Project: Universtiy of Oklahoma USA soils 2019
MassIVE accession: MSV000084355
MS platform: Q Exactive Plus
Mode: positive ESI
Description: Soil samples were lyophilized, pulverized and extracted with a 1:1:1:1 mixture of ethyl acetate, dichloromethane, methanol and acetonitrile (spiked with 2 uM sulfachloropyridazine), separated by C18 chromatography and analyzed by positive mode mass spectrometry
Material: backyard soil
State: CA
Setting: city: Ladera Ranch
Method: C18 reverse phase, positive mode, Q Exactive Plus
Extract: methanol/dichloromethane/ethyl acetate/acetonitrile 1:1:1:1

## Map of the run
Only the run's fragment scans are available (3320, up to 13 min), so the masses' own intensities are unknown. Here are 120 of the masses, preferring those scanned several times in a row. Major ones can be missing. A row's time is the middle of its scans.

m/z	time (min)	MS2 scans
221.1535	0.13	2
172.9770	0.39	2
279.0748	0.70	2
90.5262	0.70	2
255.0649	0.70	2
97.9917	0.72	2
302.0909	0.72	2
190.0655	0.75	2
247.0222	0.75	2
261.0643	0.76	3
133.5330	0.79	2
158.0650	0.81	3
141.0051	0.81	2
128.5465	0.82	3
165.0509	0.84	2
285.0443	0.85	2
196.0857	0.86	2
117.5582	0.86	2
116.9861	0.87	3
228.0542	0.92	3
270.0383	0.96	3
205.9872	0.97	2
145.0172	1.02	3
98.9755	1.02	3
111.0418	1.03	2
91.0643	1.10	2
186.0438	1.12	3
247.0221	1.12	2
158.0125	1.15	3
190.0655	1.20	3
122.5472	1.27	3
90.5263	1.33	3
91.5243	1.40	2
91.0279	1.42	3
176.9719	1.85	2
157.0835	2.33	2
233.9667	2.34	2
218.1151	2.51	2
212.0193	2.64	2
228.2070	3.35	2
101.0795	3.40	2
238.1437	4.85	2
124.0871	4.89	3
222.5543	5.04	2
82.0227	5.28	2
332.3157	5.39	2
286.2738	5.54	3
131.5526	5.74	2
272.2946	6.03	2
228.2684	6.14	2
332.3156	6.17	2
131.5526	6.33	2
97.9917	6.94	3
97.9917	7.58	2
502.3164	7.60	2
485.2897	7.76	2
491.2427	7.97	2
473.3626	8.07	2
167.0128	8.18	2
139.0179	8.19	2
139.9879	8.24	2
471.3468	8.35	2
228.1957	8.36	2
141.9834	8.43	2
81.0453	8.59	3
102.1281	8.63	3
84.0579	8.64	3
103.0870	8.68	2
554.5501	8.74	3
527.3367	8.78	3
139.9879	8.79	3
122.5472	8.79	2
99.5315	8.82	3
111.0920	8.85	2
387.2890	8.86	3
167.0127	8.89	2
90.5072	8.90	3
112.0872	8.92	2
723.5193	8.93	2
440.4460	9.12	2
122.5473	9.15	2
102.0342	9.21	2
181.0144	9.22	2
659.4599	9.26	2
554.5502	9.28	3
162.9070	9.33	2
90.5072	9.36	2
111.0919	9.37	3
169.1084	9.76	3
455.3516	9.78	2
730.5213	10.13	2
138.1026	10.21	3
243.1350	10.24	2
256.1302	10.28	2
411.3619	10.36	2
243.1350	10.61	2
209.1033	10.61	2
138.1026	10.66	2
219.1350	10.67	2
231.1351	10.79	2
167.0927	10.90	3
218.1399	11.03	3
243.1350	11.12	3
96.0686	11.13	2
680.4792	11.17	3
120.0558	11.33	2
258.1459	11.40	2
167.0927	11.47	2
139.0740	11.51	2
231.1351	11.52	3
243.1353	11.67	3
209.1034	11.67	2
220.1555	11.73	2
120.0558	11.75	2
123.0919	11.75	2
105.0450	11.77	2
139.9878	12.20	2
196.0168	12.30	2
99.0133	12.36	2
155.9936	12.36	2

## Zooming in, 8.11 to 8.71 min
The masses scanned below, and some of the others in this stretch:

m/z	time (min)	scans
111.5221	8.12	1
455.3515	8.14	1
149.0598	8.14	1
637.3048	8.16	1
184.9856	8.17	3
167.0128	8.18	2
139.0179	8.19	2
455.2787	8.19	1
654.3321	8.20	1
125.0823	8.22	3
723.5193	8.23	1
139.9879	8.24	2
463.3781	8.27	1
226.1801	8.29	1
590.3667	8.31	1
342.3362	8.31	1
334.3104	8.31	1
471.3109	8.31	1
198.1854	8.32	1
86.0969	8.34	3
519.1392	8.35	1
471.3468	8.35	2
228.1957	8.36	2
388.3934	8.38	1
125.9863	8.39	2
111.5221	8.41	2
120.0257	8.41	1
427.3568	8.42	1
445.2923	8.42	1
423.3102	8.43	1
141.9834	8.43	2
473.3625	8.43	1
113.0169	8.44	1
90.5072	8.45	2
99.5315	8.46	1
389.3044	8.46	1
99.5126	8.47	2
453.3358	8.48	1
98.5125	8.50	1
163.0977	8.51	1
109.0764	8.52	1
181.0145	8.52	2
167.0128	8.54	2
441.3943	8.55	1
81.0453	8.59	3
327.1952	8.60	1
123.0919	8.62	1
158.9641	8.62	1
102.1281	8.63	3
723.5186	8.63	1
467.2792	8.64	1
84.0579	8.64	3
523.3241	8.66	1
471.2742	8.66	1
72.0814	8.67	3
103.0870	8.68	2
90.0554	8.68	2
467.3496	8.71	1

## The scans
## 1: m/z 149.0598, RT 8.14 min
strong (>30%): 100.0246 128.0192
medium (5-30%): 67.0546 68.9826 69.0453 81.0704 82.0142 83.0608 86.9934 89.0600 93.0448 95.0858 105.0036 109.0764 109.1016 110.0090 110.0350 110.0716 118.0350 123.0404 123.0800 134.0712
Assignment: Low-mass fragments fit 93.0448 C5H5N2+, 83.0608 C4H7N2+, 81.0704 C6H9+, 69.0453 C3H5N2+, 67.0546 C5H7+. Formula: undetermined. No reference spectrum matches.

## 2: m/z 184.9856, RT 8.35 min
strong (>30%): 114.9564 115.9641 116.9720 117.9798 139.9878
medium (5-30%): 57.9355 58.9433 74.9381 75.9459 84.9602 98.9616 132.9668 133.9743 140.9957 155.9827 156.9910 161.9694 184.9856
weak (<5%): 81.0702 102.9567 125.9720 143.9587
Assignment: Reads as inorganic or metal-containing ion. Confidence 0.80.

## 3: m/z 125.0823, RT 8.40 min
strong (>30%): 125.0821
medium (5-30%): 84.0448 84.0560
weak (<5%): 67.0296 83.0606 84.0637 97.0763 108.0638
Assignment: Low-mass fragments fit 97.0763 C5H9N2+, 84.0448 C4H6NO+, 83.0606 C4H7N2+, 67.0296 C3H3N2+. Formula: undetermined. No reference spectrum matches.

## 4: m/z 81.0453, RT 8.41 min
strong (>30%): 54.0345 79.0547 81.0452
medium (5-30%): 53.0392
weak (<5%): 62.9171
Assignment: Likely formula C4H4N2 ([M+H]+, ion C4H5N2+). Confidence 0.75.
Peak assignments: 54.0345: C3H4N+ (HCN lost) | 81.0452: precursor
Candidates for C4H4N2 [M+H]+, with the chance of each: 22% Pyrazine, c1cnccn1 | 16% Pyrimidine, c1cncnc1 | 5% Pyridazine, c1ccnnc1 | 57% not listed

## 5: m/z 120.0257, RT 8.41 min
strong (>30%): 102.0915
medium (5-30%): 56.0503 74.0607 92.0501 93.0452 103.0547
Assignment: Formula: undetermined. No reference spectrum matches.

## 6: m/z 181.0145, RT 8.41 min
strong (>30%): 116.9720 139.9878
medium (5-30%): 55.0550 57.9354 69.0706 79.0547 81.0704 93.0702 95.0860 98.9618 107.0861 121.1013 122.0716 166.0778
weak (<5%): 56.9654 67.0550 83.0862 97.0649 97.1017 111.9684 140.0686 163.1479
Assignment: Reads as inorganic or metal-containing ion. Confidence 0.80.

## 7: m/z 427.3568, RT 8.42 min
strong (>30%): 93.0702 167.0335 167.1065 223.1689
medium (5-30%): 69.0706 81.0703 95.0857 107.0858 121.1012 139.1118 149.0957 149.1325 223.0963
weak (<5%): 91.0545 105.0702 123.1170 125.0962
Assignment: Best ion formula, uncertain: C29H47O2+. Confidence 0.86. Likely class: Prenol lipids.
Peak assignments: 69.0706: C5H9+ | 81.0703: C6H9+ | 93.0702: C7H9+ | 95.0857: C7H11+ | 107.0858: C8H11+ | 121.1012: C9H13+ | 139.1118: C9H15O+ | 149.0957: C10H13O+ | 149.1325: C11H17+ | 167.1065: C10H15O2+ | 223.1689: C14H23O2+

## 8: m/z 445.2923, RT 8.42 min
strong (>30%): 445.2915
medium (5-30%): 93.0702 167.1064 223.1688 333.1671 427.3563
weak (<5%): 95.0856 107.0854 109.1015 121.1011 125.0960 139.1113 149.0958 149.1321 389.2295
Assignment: Likely formula C25H42O5 ([M+Na]+, ion C25H42NaO5+). Another ion of the same compound would help confirm this. Confidence 0.80.
Peak assignments: 93.0702: C7H9+ | 107.0854: C8H11+ | 121.1011: C9H13+ | 139.1113: C9H15O+ | 149.0958: C10H13O+ | 149.1321: C11H17+ | 167.1064: C10H15O2+ | 223.1688: C14H23O2+ | 333.1671: C17H26NaO5+ | 389.2295: C21H34NaO5+ (C4H8 lost) | 445.2915: precursor

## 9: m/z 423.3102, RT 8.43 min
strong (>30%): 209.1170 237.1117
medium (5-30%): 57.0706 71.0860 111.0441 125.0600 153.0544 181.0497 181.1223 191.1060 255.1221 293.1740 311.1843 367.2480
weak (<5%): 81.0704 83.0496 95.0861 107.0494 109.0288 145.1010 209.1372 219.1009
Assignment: Comes out with scan 8, and the two masses fit one molecule, C25H42O5, as [M+Na]+ there and [M+H]+ here. The ion is then C25H43O5+.
Peak assignments: 57.0706: C4H9+ | 71.0860: C5H11+ | 111.0441: C6H7O2+ | 125.0600: C7H9O2+ | 153.0544: C8H9O3+ | 181.0497: C9H9O4+ | 181.1223: C11H17O2+ | 191.1060: C12H15O2+ | 209.1170: C12H17O3+ | 237.1117: C13H17O4+ | 255.1221: C13H19O5+ | 293.1740: C17H25O4+ | 311.1843: C17H27O5+ | 367.2480: C21H35O5+ (C4H8 lost)

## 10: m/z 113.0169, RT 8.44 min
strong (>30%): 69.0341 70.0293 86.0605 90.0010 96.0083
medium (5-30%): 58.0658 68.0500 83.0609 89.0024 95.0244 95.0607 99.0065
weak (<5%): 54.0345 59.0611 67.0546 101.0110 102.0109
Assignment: Formula: undetermined. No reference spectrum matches.

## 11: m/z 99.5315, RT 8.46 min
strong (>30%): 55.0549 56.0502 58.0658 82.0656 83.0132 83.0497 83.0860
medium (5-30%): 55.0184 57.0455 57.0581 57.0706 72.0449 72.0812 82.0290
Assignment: Formula: undetermined. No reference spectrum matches.

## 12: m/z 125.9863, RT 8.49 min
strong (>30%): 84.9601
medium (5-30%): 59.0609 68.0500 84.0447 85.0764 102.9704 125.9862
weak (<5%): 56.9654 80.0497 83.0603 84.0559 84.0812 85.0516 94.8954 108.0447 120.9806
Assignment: Reads as calcium adduct ion (CaC3H4NO2+). This scan alone may not settle the call. Confidence 0.82.

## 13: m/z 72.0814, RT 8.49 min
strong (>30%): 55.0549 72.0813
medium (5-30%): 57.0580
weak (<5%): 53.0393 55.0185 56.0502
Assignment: Best ion formula, uncertain: C4H10N+. Confidence 0.87.
Peak assignments: 55.0549: C4H7+ (NH3 lost) | 72.0813: precursor

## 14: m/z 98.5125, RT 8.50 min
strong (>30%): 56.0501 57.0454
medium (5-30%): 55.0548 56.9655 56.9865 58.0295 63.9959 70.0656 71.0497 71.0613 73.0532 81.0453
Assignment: Formula: undetermined. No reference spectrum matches.

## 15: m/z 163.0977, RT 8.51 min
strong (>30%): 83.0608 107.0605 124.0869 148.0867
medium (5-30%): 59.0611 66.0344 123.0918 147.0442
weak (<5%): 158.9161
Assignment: The ion is C8H11N4+. Confidence 0.97.
Peak assignments: 59.0611: C2H7N2+ | 66.0344: C4H4N+ (C4H7N3 lost) | 83.0608: C4H7N2+ (C4H4N2 lost) | 107.0605: C6H7N2+ (C2H4N2 lost) | 123.0918: C7H11N2+ (CN2 lost) | 124.0869: C6H10N3+ (C2HN lost)

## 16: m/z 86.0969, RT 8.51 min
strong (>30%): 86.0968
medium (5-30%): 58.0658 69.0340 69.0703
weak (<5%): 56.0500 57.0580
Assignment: Likely formula C5H11N ([M+H]+, ion C5H12N+). Confidence 0.90.
Peak assignments: 56.0500: C3H6N+ (C2H6 lost) | 58.0658: C3H8N+ (C2H4 lost) | 69.0703: C5H9+ (NH3 lost) | 86.0968: precursor
Candidates for C5H11N [M+H]+, with the chance of each: 41% Piperidine, C1CCNCC1 | 10% 3-methylbutan-1-imine, CC(C)CC=N | 4% 2-methylbutan-1-imine, CCC(C)C=N | 45% not listed

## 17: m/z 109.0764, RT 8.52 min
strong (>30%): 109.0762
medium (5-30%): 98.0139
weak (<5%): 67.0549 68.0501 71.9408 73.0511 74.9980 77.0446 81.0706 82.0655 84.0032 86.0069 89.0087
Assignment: Likely formula C6H8N2 ([M+H]+, ion C6H9N2+).

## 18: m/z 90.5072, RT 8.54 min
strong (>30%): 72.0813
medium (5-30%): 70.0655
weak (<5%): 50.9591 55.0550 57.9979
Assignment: Formula: undetermined. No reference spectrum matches.

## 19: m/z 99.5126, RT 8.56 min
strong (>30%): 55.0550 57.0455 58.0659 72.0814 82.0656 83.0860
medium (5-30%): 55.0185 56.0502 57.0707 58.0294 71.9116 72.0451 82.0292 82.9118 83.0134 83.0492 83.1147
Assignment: Formula: undetermined. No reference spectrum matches.

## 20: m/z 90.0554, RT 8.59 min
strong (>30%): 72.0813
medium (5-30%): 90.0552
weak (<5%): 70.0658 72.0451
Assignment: The ion is C3H8NO2+. Some main peaks are unassigned, so the spectrum may be mixed.

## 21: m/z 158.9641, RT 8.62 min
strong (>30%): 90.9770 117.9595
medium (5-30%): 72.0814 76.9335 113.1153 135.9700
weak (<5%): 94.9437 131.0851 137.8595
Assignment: Reads as salt cluster ion. Confidence 0.80.

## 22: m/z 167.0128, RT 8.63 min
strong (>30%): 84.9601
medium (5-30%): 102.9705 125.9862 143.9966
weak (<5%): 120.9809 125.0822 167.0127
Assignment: Reads as inorganic or metal-containing ion. Confidence 0.80.

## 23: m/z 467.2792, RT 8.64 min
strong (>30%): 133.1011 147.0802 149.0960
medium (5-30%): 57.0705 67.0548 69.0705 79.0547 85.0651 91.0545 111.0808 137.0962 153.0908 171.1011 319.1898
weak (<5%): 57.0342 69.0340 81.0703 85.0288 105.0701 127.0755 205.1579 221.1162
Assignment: The ion is C29H39O5+. Confidence 0.99.
Peak assignments: 57.0342: C3H5O+ | 57.0705: C4H9+ | 67.0548: C5H7+ | 69.0705: C5H9+ | 79.0547: C6H7+ | 81.0703: C6H9+ | 85.0651: C5H9O+ | 91.0545: C7H7+ | 105.0701: C8H9+ | 111.0808: C7H11O+ | 127.0755: C7H11O2+ | 133.1011: C10H13+ | 137.0962: C9H13O+ | 147.0802: C10H11O+ | 149.0960: C10H13O+ | 153.0908: C9H13O2+ | 171.1011: C9H15O3+ | 319.1898: C19H27O4+

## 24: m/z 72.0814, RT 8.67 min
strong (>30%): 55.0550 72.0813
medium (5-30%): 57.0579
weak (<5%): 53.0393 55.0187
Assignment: Best ion formula, uncertain: C4H10N+. Confidence 0.87.
Peak assignments: 55.0550: C4H7+ (NH3 lost) | 72.0813: precursor

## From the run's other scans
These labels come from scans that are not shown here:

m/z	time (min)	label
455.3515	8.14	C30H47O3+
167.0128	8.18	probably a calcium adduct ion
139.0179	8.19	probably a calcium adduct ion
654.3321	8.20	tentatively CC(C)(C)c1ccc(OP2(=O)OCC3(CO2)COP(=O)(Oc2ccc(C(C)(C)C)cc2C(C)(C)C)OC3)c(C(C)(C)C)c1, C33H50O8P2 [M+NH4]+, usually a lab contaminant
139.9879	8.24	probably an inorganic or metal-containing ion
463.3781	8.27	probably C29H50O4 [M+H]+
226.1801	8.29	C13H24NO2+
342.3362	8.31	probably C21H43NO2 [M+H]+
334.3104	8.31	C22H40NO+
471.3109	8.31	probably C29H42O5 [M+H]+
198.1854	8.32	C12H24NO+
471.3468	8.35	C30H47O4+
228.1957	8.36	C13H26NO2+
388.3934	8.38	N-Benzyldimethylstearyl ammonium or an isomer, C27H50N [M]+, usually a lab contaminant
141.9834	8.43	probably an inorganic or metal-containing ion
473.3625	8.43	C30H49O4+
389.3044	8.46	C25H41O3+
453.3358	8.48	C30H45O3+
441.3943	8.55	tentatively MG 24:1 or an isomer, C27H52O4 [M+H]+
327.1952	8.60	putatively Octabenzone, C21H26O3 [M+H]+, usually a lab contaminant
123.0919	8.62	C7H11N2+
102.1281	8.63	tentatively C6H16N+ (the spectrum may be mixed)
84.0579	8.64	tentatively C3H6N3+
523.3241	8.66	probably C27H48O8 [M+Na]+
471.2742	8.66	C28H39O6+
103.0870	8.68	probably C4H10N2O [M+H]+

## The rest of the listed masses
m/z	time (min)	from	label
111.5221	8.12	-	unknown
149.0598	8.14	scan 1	unknown
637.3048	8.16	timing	probably [M+H]+ of the molecule that gives 654.3321 (C33H50O8P2), usually a lab contaminant
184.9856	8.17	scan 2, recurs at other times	probably an inorganic or metal-containing ion (perhaps background, or a peak's tail)
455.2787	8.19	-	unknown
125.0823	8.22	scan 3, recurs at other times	unknown (perhaps background, or a peak's tail)
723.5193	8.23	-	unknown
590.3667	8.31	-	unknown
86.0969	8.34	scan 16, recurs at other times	probably C5H11N [M+H]+ (perhaps background, or a peak's tail)
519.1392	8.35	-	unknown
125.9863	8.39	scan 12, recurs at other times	probably a calcium adduct ion (perhaps background, or a peak's tail)
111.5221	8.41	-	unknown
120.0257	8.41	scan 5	unknown
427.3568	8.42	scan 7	tentatively C29H47O2+
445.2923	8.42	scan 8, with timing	probably [M+Na]+ of the molecule that gives 423.3102 (C25H42O5)
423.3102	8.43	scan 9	probably C25H42O5 [M+H]+
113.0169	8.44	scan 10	unknown
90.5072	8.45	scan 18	unknown
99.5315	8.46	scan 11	unknown
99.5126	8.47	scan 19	unknown
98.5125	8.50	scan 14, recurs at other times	unknown (perhaps background, or a peak's tail)
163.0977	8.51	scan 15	C8H11N4+
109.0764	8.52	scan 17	probably C6H8N2 [M+H]+
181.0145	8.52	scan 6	probably an inorganic or metal-containing ion
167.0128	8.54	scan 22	probably an inorganic or metal-containing ion
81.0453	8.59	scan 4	probably C4H4N2 [M+H]+
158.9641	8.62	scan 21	probably a salt cluster ion
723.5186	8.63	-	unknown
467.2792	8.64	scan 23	C29H39O5+
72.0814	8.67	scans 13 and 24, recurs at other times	tentatively C4H10N+ (perhaps background, or a peak's tail)
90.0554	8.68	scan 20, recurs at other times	probably C3H8NO2+ (the spectrum may be mixed) (perhaps background, or a peak's tail)
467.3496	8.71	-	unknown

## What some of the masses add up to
- At 8.20 min, 2 masses probably come from one molecule, tentatively CC(C)(C)c1ccc(OP2(=O)OCC3(CO2)COP(=O)(Oc2ccc(C(C)(C)C)cc2C(C)(C)C)OC3)c(C(C)(C)C)c1 (C33H50O8P2), usually a lab contaminant: 654.3321 [M+NH4]+ and 637.3048 [M+H]+.
- At 8.43 min, 2 masses probably come from one molecule, C25H42O5: 423.3102 [M+H]+ and 445.2923 [M+Na]+.